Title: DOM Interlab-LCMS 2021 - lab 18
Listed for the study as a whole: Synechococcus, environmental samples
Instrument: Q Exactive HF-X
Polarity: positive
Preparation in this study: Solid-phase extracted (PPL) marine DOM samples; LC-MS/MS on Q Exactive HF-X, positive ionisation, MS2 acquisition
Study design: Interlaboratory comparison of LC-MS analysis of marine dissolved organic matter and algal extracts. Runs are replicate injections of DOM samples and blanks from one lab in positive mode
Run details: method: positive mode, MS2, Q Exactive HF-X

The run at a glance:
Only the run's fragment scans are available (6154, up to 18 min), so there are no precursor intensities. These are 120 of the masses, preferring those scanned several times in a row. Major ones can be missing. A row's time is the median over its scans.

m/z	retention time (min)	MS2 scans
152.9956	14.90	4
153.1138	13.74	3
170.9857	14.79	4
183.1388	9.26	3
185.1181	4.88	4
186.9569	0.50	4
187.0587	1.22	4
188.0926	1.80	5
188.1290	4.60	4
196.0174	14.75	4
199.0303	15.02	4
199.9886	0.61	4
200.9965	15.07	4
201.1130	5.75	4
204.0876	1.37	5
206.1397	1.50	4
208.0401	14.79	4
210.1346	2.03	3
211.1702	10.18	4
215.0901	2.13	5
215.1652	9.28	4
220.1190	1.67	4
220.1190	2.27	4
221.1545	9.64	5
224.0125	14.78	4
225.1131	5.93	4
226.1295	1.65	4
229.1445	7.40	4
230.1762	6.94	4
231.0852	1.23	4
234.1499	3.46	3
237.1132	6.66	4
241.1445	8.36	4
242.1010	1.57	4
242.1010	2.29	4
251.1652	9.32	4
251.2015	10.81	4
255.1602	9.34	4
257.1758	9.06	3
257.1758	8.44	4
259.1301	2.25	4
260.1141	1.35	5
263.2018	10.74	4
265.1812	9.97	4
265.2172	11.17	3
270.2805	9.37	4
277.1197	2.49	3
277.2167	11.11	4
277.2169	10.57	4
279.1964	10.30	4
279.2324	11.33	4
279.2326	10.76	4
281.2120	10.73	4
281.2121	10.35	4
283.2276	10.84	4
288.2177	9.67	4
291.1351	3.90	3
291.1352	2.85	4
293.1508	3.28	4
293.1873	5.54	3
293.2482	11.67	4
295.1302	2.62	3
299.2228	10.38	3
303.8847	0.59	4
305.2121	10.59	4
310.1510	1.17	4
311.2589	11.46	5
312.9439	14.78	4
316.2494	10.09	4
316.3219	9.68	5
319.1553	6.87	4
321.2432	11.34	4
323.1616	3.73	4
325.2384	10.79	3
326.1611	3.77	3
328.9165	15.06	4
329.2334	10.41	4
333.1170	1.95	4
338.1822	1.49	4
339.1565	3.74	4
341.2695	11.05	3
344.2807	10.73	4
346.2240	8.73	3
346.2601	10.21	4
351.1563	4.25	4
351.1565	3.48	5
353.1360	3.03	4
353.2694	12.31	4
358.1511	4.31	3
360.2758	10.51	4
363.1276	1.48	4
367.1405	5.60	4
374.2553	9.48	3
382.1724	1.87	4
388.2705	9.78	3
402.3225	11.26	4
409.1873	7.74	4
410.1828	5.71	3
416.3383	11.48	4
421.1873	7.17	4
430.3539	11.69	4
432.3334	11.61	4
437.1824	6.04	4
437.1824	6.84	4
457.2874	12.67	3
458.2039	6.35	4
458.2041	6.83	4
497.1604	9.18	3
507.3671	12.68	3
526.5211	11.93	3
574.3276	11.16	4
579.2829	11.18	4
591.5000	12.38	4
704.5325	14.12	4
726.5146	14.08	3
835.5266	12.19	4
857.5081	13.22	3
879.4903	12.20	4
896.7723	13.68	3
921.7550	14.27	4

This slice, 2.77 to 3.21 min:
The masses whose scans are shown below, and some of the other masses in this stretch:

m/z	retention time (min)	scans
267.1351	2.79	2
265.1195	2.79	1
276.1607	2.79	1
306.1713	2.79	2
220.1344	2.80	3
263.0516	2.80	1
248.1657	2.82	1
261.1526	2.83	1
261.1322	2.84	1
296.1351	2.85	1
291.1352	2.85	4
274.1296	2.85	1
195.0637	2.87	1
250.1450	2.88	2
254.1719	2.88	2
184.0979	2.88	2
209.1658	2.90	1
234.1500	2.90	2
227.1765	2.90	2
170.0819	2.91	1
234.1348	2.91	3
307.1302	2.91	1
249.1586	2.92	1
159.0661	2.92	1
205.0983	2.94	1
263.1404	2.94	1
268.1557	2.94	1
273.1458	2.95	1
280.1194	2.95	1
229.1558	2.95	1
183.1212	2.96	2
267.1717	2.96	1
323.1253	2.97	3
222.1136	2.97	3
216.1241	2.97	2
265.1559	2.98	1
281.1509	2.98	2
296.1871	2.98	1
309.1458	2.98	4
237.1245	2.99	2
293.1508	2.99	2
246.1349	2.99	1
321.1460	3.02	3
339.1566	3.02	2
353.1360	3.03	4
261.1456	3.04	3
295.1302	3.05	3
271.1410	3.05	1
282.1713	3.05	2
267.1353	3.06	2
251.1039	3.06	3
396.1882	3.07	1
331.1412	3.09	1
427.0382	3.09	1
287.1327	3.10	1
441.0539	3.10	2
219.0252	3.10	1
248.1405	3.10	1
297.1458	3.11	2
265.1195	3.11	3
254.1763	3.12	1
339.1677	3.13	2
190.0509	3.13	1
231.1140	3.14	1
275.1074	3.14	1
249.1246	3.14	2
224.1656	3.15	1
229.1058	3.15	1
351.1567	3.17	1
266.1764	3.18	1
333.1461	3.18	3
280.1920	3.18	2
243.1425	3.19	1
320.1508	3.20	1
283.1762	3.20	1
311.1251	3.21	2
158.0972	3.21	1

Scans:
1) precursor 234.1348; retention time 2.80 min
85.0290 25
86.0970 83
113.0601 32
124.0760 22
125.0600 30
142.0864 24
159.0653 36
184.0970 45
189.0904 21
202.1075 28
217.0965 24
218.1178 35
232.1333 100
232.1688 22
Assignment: C10H20NO5+; most likely C10H19NO5 as [M+H]+. No structure assigned. Confidence 0.82.
Peak formulas, by exact mass:
- m/z 85.0290 C4H5O2+
- m/z 86.0970 C5H12N+
- m/z 113.0601 C6H9O2+
- m/z 124.0760 C7H10NO+
- m/z 125.0600 C7H9O2+
- m/z 142.0864 C7H12NO2+ (loss of C3H8O3)
- m/z 159.0653 C7H11O4+ (loss of C3H9NO)
- m/z 184.0970 C9H14NO3+
- m/z 202.1075 C9H16NO4+ (loss of CH4O)

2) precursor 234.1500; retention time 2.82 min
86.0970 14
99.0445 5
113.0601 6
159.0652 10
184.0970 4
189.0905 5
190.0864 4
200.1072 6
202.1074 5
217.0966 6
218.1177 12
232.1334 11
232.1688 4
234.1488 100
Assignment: The ion is C14H20NO2+. Confidence 0.91.
Peak formulas, by exact mass:
- m/z 86.0970 C5H12N+
- m/z 99.0445 C5H7O2+
- m/z 113.0601 C6H9O2+
- m/z 189.0905 C12H13O2+ (loss of C2H7N)
- m/z 190.0864 C11H12NO2+ (loss of C3H8)
- m/z 200.1072 C13H14NO+
- m/z 218.1177 C13H16NO2+ (loss of CH4)
- m/z 234.1488 C14H20NO2+ (precursor)

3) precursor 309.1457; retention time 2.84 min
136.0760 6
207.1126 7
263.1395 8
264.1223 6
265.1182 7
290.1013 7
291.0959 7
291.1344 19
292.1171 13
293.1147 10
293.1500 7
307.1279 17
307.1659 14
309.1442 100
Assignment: The ion is C15H21N2O5+. Confidence 0.95.
Peak formulas, by exact mass:
- m/z 136.0760 C8H10NO+
- m/z 207.1126 C11H15N2O2+
- m/z 263.1395 C14H19N2O3+ (loss of CH2O2)
- m/z 264.1223 C14H18NO4+ (loss of CH3NO)
- m/z 265.1182 C13H17N2O4+ (loss of C2H4O)
- m/z 291.1344 C15H19N2O4+ (loss of H2O)
- m/z 292.1171 C15H18NO5+ (loss of NH3)
- m/z 293.1147 C14H17N2O5+ (loss of CH4)
- m/z 309.1442 C15H21N2O5+ (precursor)

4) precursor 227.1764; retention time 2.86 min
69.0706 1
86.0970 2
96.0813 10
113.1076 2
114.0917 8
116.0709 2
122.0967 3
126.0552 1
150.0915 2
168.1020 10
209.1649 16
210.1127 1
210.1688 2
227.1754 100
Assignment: The ion is C12H23N2O2+. Confidence 1.00.
Peak formulas, by exact mass:
- m/z 69.0706 C5H9+
- m/z 86.0970 C5H12N+
- m/z 96.0813 C6H10N+
- m/z 113.1076 C6H13N2+
- m/z 114.0917 C6H12NO+
- m/z 116.0709 C5H10NO2+
- m/z 122.0967 C8H12N+
- m/z 126.0552 C6H8NO2+
- m/z 150.0915 C9H12NO+
- m/z 168.1020 C9H14NO2+ (loss of C3H9N)
- m/z 209.1649 C12H21N2O+ (loss of H2O)
- m/z 227.1754 C12H23N2O2+ (precursor)

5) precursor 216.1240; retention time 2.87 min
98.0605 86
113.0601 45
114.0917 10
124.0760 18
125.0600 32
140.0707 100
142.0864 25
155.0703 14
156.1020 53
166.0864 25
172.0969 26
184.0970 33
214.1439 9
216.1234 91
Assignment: The ion is C10H18NO4+. Confidence 1.00.
Peak formulas, by exact mass:
- m/z 98.0605 C5H8NO+
- m/z 113.0601 C6H9O2+
- m/z 114.0917 C6H12NO+
- m/z 124.0760 C7H10NO+ (loss of C3H8O3)
- m/z 125.0600 C7H9O2+ (loss of C3H9NO2)
- m/z 140.0707 C7H10NO2+ (loss of C3H8O2)
- m/z 142.0864 C7H12NO2+ (loss of C3H6O2)
- m/z 155.0703 C8H11O3+ (loss of C2H7NO)
- m/z 156.1020 C8H14NO2+ (loss of C2H4O2)
- m/z 166.0864 C9H12NO2+
- m/z 172.0969 C8H14NO3+ (loss of C2H4O)
- m/z 184.0970 C9H14NO3+ (loss of CH4O)
- m/z 216.1234 C10H18NO4+ (precursor)

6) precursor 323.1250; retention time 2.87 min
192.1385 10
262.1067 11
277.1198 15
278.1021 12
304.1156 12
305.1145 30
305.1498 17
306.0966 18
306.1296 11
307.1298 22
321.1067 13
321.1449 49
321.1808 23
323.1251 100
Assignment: Tentative composition C15H19N2O6+. Confidence 0.64.
Peak formulas, by exact mass:
- m/z 192.1385 C12H18NO+
- m/z 262.1067 C14H16NO4+ (loss of CH3NO2)
- m/z 277.1198 C14H17N2O4+ (loss of CH2O2)
- m/z 278.1021 C14H16NO5+ (loss of CH3NO)
- m/z 305.1145 C15H17N2O5+ (loss of H2O)
- m/z 306.0966 C15H16NO6+ (loss of NH3)
- m/z 323.1251 C15H19N2O6+ (precursor)

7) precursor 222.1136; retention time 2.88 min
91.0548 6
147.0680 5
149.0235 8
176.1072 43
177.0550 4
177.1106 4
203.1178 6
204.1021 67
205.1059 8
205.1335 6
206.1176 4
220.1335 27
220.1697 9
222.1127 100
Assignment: The ion is C12H16NO3+. Confidence 1.00.
Peak formulas, by exact mass:
- m/z 91.0548 C7H7+
- m/z 149.0235 C8H5O3+ (loss of C4H11N)
- m/z 176.1072 C11H14NO+ (loss of CH2O2)
- m/z 177.0550 C10H9O3+ (loss of C2H7N)
- m/z 204.1021 C12H14NO2+ (loss of H2O)
- m/z 222.1127 C12H16NO3+ (precursor)

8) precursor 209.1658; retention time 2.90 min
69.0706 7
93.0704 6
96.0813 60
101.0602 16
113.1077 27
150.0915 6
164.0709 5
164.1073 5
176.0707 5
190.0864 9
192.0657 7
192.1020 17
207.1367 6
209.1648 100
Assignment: The ion is C12H21N2O+. Confidence 0.96.
Peak formulas, by exact mass:
- m/z 69.0706 C5H9+
- m/z 93.0704 C7H9+
- m/z 96.0813 C6H10N+
- m/z 113.1077 C6H13N2+ (loss of C6H8O)
- m/z 150.0915 C9H12NO+ (loss of C3H9N)
- m/z 164.1073 C10H14NO+ (loss of C2H7N)
- m/z 209.1648 C12H21N2O+ (precursor)

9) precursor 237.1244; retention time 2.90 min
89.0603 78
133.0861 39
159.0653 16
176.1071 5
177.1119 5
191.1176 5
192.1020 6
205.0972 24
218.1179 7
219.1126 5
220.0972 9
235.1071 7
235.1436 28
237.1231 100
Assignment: The ion is C12H17N2O3+. Confidence 1.00.
Peak formulas, by exact mass:
- m/z 176.1071 C11H14NO+ (loss of CH3NO2)
- m/z 191.1176 C11H15N2O+ (loss of CH2O2)
- m/z 192.1020 C11H14NO2+ (loss of CH3NO)
- m/z 205.0972 C11H13N2O2+ (loss of CH4O)
- m/z 219.1126 C12H15N2O2+ (loss of H2O)
- m/z 220.0972 C12H14NO3+ (loss of NH3)
- m/z 237.1231 C12H17N2O3+ (precursor)

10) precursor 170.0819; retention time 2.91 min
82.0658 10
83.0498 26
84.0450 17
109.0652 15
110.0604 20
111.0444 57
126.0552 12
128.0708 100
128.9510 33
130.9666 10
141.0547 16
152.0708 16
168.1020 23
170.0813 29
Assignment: The ion is C8H12NO3+. Confidence 0.99.
Peak formulas, by exact mass:
- m/z 82.0658 C5H8N+ (loss of C3H4O3)
- m/z 83.0498 C5H7O+ (loss of C3H5NO2)
- m/z 84.0450 C4H6NO+ (loss of C4H6O2)
- m/z 109.0652 C7H9O+ (loss of CH3NO2)
- m/z 110.0604 C6H8NO+ (loss of C2H4O2)
- m/z 111.0444 C6H7O2+ (loss of C2H5NO)
- m/z 126.0552 C6H8NO2+ (loss of C2H4O)
- m/z 128.0708 C6H10NO2+ (loss of C2H2O)
- m/z 141.0547 C7H9O3+ (loss of CH3N)
- m/z 152.0708 C8H10NO2+ (loss of H2O)
- m/z 170.0813 C8H12NO3+ (precursor)

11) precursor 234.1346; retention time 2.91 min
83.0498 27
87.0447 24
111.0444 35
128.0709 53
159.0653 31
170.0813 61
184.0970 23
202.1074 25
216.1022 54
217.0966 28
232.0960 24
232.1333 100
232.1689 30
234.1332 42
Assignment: C10H20NO5+; most likely C10H19NO5 as [M+H]+. No structure assigned. Confidence 0.82.
Peak formulas, by exact mass:
- m/z 83.0498 C5H7O+
- m/z 87.0447 C4H7O2+
- m/z 111.0444 C6H7O2+
- m/z 128.0709 C6H10NO2+
- m/z 159.0653 C7H11O4+ (loss of C3H9NO)
- m/z 170.0813 C8H12NO3+
- m/z 184.0970 C9H14NO3+
- m/z 202.1074 C9H16NO4+ (loss of CH4O)
- m/z 234.1332 C10H20NO5+ (precursor)

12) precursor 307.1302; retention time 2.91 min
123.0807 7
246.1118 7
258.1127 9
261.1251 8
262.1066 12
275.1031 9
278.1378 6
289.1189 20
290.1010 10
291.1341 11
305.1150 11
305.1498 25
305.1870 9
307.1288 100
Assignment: Tentative composition C15H19N2O5+. Confidence 0.79.
Peak formulas, by exact mass:
- m/z 123.0807 C8H11O+
- m/z 246.1118 C14H16NO3+ (loss of CH3NO2)
- m/z 261.1251 C14H17N2O3+ (loss of CH2O2)
- m/z 262.1066 C14H16NO4+ (loss of CH3NO)
- m/z 275.1031 C14H15N2O4+ (loss of CH4O)
- m/z 289.1189 C15H17N2O4+ (loss of H2O)
- m/z 307.1288 C15H19N2O5+ (precursor)

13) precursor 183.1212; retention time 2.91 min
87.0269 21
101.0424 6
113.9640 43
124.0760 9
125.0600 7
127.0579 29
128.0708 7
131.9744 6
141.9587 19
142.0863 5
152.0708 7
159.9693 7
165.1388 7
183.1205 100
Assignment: Tentative composition C11H19S+. This spectrum alone may not be enough to confirm it.

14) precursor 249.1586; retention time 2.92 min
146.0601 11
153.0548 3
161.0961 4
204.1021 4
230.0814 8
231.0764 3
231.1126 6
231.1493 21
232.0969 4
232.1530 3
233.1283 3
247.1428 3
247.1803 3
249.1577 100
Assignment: The ion is C12H22N2NaO2+. Another ion of the same compound would help confirm this.

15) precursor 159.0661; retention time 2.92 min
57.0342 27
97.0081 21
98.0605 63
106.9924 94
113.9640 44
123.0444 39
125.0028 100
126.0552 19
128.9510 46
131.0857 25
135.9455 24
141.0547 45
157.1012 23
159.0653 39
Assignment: Tentative composition C7H11O4+. This scan alone may not settle the call.

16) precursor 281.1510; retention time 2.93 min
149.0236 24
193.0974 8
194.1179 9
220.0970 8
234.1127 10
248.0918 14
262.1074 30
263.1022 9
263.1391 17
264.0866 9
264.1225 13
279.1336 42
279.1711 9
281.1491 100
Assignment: C14H21N2O4+; most likely C14H20N2O4 as [M+H]+. No structure assigned. Confidence 0.71.
Peak formulas, by exact mass:
- m/z 149.0236 C8H5O3+
- m/z 193.0974 C10H13N2O2+ (loss of C4H8O2)
- m/z 194.1179 C11H16NO2+ (loss of C3H5NO2)
- m/z 220.0970 C12H14NO3+ (loss of C2H7NO)
- m/z 234.1127 C13H16NO3+ (loss of CH5NO)
- m/z 263.1391 C14H19N2O3+ (loss of H2O)
- m/z 264.1225 C14H18NO4+ (loss of NH3)
- m/z 281.1491 C14H21N2O4+ (precursor)

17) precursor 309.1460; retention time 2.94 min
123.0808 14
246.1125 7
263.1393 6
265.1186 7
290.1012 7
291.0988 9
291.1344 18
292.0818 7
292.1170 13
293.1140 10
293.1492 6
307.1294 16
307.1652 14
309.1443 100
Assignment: The ion is C15H21N2O5+. Confidence 0.97.
Peak formulas, by exact mass:
- m/z 123.0808 C8H11O+
- m/z 246.1125 C14H16NO3+ (loss of CH5NO2)
- m/z 263.1393 C14H19N2O3+ (loss of CH2O2)
- m/z 265.1186 C13H17N2O4+ (loss of C2H4O)
- m/z 291.1344 C15H19N2O4+ (loss of H2O)
- m/z 292.1170 C15H18NO5+ (loss of NH3)
- m/z 293.1140 C14H17N2O5+ (loss of CH4)
- m/z 309.1443 C15H21N2O5+ (precursor)

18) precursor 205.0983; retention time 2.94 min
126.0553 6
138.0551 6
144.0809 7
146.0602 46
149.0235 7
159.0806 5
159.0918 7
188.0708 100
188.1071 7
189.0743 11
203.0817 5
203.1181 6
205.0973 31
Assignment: Tentative: Tryptophan (C11H12N2O2, [M+H]+), NC(Cc1c[nH]c2ccccc12)C(=O)O, or a close isomer. The isomer O=C(O)CNCc1c[nH]c2ccccc12 fits about as well.
Peak formulas, by exact mass:
- m/z 144.0809 C10H10N+ (loss of CH3NO2)
- m/z 146.0602 C9H8NO+ (loss of C2H5NO)
- m/z 159.0918 C10H11N2+ (loss of CH2O2)
- m/z 188.0708 C11H10NO2+ (loss of NH3)
- m/z 205.0973 C11H13N2O2+ (precursor)

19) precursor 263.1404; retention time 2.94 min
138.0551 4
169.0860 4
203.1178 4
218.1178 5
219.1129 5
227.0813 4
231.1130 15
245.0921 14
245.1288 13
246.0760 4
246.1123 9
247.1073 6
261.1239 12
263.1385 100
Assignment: The ion is C14H19N2O3+. Confidence 0.91.
Peak formulas, by exact mass:
- m/z 138.0551 C7H8NO2+
- m/z 169.0860 C9H13O3+ (loss of C5H6N2)
- m/z 203.1178 C12H15N2O+ (loss of C2H4O2)
- m/z 218.1178 C13H16NO2+ (loss of CH3NO)
- m/z 219.1129 C12H15N2O2+ (loss of C2H4O)
- m/z 231.1130 C13H15N2O2+ (loss of CH4O)
- m/z 245.1288 C14H17N2O2+ (loss of H2O)
- m/z 246.1123 C14H16NO3+ (loss of NH3)
- m/z 247.1073 C13H15N2O3+ (loss of CH4)
- m/z 263.1385 C14H19N2O3+ (precursor)

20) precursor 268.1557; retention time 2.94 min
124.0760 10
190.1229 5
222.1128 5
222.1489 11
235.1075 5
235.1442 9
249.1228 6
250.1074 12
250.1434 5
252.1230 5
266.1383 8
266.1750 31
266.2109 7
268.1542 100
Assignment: Tentative composition C14H22NO4+.

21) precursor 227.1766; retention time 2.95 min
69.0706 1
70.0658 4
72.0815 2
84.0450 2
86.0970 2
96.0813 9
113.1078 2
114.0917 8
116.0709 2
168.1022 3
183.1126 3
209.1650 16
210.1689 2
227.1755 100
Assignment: The ion is C12H23N2O2+. Confidence 0.97.
Peak formulas, by exact mass:
- m/z 69.0706 C5H9+
- m/z 70.0658 C4H8N+
- m/z 72.0815 C4H10N+
- m/z 84.0450 C4H6NO+
- m/z 86.0970 C5H12N+
- m/z 96.0813 C6H10N+
- m/z 113.1078 C6H13N2+
- m/z 114.0917 C6H12NO+
- m/z 116.0709 C5H10NO2+
- m/z 168.1022 C9H14NO2+ (loss of C3H9N)
- m/z 183.1126 C9H15N2O2+ (loss of C3H8)
- m/z 209.1650 C12H21N2O+ (loss of H2O)
- m/z 227.1755 C12H23N2O2+ (precursor)

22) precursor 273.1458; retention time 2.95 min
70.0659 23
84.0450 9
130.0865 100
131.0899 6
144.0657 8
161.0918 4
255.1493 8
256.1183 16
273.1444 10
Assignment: C12H21N2O5+; most likely C12H20N2O5 as [M+H]+. No structure assigned. Confidence 0.96.
Peak formulas, by exact mass:
- m/z 70.0659 C4H8N+
- m/z 84.0450 C4H6NO+
- m/z 130.0865 C6H12NO2+
- m/z 144.0657 C6H10NO3+
- m/z 161.0918 C6H13N2O3+
- m/z 256.1183 C12H18NO5+ (loss of NH3)
- m/z 273.1444 C12H21N2O5+ (precursor)
Possible structures for C12H20N2O5 [M+H]+ (probability):
- COC(=O)C(N)CCC(=O)N1CCCC1C(=O)OC (in silico): 0.17
- none of these: 0.83

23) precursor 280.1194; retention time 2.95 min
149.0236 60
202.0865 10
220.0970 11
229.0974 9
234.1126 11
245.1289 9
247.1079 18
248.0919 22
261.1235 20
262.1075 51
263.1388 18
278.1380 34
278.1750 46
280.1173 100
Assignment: C14H18NO5+; most likely C14H17NO5 as [M+H]+. No structure assigned.

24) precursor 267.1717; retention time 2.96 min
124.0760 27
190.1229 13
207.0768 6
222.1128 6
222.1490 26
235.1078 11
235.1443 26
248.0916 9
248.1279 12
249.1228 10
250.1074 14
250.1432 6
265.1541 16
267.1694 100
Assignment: The ion is C14H23N2O3+. Confidence 0.95.
Peak formulas, by exact mass:
- m/z 124.0760 C7H10NO+
- m/z 190.1229 C12H16NO+ (loss of C2H7NO2)
- m/z 222.1128 C12H16NO3+ (loss of C2H7N)
- m/z 222.1490 C13H20NO2+ (loss of CH3NO)
- m/z 235.1443 C13H19N2O2+ (loss of CH4O)
- m/z 250.1432 C14H20NO3+ (loss of NH3)
- m/z 267.1694 C14H23N2O3+ (precursor)

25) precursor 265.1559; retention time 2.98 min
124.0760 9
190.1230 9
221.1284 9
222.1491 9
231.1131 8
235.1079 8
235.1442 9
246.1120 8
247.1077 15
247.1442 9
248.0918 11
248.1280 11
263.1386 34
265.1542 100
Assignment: Tentative composition C14H21N2O3+. Confidence 0.66.
Peak formulas, by exact mass:
- m/z 124.0760 C7H10NO+
- m/z 190.1230 C12H16NO+ (loss of C2H5NO2)
- m/z 221.1284 C12H17N2O2+ (loss of C2H4O)
- m/z 222.1491 C13H20NO2+ (loss of HNCO)
- m/z 231.1131 C13H15N2O2+
- m/z 235.1079 C12H15N2O3+ (loss of C2H6)
- m/z 235.1442 C13H19N2O2+ (loss of CH2O)
- m/z 247.1442 C14H19N2O2+ (loss of H2O)
- m/z 248.1280 C14H18NO3+ (loss of NH3)
- m/z 265.1542 C14H21N2O3+ (precursor)

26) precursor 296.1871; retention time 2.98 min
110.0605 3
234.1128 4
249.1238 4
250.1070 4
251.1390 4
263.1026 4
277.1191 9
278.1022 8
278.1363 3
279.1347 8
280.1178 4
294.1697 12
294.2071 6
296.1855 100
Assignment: C16H26NO4+; most likely C16H25NO4 as [M+H]+. No structure assigned.

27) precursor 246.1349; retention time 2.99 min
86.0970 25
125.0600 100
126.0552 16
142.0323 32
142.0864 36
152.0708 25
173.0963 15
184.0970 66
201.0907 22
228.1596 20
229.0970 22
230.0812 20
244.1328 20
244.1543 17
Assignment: Low-mass fragments fit 86.0970 C5H12N+. Candidate ion formulas, none certain: C11H20NO5+ 0.26. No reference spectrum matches.

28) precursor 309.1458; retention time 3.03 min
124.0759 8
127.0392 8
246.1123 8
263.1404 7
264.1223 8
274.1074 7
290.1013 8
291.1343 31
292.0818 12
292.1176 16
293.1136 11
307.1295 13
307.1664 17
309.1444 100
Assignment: The ion is C15H21N2O5+. Confidence 0.97.
Peak formulas, by exact mass:
- m/z 124.0759 C7H10NO+
- m/z 127.0392 C6H7O3+
- m/z 246.1123 C14H16NO3+ (loss of CH5NO2)
- m/z 263.1404 C14H19N2O3+ (loss of CH2O2)
- m/z 264.1223 C14H18NO4+ (loss of CH3NO)
- m/z 274.1074 C15H16NO4+ (loss of H2O + NH3)
- m/z 291.1343 C15H19N2O4+ (loss of H2O)
- m/z 292.1176 C15H18NO5+ (loss of NH3)
- m/z 293.1136 C14H17N2O5+ (loss of CH4)
- m/z 309.1444 C15H21N2O5+ (precursor)

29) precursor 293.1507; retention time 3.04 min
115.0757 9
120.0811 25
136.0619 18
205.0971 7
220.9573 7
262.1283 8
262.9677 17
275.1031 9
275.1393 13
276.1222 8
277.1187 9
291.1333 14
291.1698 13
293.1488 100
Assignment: The ion is C15H21N2O4+. Confidence 0.96.
Peak formulas, by exact mass:
- m/z 115.0757 C6H11O2+
- m/z 120.0811 C8H10N+
- m/z 205.0971 C11H13N2O2+ (loss of C4H8O2)
- m/z 275.1393 C15H19N2O3+ (loss of H2O)
- m/z 276.1222 C15H18NO4+ (loss of NH3)
- m/z 277.1187 C14H17N2O4+ (loss of CH4)
- m/z 293.1488 C15H21N2O4+ (precursor)

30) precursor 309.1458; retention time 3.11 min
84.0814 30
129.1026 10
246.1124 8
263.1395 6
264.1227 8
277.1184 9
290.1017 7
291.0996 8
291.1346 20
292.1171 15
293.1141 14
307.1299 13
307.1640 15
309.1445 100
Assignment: C15H21N2O5+; most likely C15H20N2O5 as [M+H]+. No structure assigned. Confidence 0.82.
Peak formulas, by exact mass:
- m/z 84.0814 C5H10N+
- m/z 129.1026 C6H13N2O+
- m/z 246.1124 C14H16NO3+ (loss of CH5NO2)
- m/z 263.1395 C14H19N2O3+ (loss of CH2O2)
- m/z 264.1227 C14H18NO4+ (loss of CH3NO)
- m/z 277.1184 C14H17N2O4+ (loss of CH4O)
- m/z 291.1346 C15H19N2O4+ (loss of H2O)
- m/z 292.1171 C15H18NO5+ (loss of NH3)
- m/z 293.1141 C14H17N2O5+ (loss of CH4)
- m/z 309.1445 C15H21N2O5+ (precursor)

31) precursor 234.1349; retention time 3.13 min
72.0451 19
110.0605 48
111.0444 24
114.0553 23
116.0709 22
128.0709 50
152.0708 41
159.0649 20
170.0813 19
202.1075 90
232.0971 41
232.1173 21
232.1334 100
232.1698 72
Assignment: Tentative composition C10H20NO5+. Confidence 0.56.
Peak formulas, by exact mass:
- m/z 72.0451 C3H6NO+
- m/z 110.0605 C6H8NO+
- m/z 111.0444 C6H7O2+
- m/z 114.0553 C5H8NO2+
- m/z 116.0709 C5H10NO2+
- m/z 128.0709 C6H10NO2+
- m/z 152.0708 C8H10NO2+
- m/z 159.0649 C7H11O4+ (loss of C3H9NO)
- m/z 170.0813 C8H12NO3+
- m/z 202.1075 C9H16NO4+ (loss of CH4O)

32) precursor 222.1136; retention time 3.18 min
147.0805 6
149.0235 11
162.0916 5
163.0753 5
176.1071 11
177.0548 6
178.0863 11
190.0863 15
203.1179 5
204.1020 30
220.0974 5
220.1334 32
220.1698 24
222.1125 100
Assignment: C12H16NO3+; most likely C12H15NO3 as [M+H]+. No structure assigned. Confidence 0.86.
Peak formulas, by exact mass:
- m/z 147.0805 C10H11O+ (loss of C2H5NO2)
- m/z 149.0235 C8H5O3+ (loss of C4H11N)
- m/z 162.0916 C10H12NO+ (loss of C2H4O2)
- m/z 163.0753 C10H11O2+ (loss of C2H5NO)
- m/z 176.1071 C11H14NO+ (loss of CH2O2)
- m/z 177.0548 C10H9O3+ (loss of C2H7N)
- m/z 178.0863 C10H12NO2+ (loss of C2H4O)
- m/z 190.0863 C11H12NO2+ (loss of CH4O)
- m/z 204.1020 C12H14NO2+ (loss of H2O)
- m/z 222.1125 C12H16NO3+ (precursor)

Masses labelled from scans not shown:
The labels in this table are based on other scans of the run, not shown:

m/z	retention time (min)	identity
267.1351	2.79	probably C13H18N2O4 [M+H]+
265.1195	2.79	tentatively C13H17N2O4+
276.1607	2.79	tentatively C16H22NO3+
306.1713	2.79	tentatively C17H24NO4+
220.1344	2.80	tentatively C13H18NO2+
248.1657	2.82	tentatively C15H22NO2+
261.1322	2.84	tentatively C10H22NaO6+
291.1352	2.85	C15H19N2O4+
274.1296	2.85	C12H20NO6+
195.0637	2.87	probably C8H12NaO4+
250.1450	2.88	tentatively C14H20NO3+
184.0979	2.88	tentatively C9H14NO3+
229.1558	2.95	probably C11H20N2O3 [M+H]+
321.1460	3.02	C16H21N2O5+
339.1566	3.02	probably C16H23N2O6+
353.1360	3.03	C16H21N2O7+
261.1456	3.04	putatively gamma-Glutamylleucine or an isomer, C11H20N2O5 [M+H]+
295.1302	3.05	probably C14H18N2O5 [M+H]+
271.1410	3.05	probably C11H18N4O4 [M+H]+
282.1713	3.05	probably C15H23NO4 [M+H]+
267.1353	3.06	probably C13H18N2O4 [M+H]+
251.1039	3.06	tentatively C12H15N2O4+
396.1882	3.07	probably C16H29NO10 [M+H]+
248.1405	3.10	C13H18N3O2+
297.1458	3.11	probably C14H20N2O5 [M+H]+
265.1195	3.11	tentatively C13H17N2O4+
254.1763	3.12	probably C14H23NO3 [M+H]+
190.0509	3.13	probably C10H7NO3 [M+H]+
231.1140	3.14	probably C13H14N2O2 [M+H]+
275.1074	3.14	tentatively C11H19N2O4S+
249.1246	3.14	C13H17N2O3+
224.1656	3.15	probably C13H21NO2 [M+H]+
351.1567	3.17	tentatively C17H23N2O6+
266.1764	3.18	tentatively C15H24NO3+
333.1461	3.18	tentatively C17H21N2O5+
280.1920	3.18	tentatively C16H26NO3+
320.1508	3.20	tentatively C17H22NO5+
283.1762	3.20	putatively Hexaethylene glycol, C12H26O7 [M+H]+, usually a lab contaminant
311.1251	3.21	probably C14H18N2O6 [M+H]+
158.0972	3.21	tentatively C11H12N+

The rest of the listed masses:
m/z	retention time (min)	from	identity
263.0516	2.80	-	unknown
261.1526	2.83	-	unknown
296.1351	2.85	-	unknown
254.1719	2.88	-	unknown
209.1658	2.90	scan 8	C12H21N2O+
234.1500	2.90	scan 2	C14H20NO2+
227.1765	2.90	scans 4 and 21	C12H23N2O2+
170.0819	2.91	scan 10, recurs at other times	C8H12NO3+ (perhaps background, or a peak's tail)
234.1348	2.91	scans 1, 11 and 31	probably C10H19NO5 [M+H]+
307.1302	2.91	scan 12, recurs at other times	tentatively C15H19N2O5+ (perhaps background, or a peak's tail)
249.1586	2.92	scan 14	probably C12H22N2NaO2+
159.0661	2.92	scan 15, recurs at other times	tentatively C7H11O4+ (perhaps background, or a peak's tail)
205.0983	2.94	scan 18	tentatively Tryptophan or an isomer, C11H12N2O2 [M+H]+
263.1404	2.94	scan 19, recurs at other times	C14H19N2O3+ (perhaps background, or a peak's tail)
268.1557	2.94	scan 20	tentatively C14H22NO4+
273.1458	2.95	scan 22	probably C12H20N2O5 [M+H]+
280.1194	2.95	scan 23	probably C14H17NO5 [M+H]+
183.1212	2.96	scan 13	tentatively C11H19S+
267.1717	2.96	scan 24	C14H23N2O3+
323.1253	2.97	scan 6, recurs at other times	tentatively C15H19N2O6+ (perhaps background, or a peak's tail)
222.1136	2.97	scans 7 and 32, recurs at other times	probably C12H15NO3 [M+H]+ (perhaps background, or a peak's tail)
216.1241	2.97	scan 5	C10H18NO4+
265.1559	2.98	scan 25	tentatively C14H21N2O3+
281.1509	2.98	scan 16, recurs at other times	probably C14H20N2O4 [M+H]+ (perhaps background, or a peak's tail)
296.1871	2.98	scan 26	probably C16H25NO4 [M+H]+
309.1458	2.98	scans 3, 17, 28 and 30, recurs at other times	probably C15H20N2O5 [M+H]+ (perhaps background, or a peak's tail)
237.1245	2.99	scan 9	C12H17N2O3+
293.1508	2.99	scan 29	C15H21N2O4+
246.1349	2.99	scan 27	unknown
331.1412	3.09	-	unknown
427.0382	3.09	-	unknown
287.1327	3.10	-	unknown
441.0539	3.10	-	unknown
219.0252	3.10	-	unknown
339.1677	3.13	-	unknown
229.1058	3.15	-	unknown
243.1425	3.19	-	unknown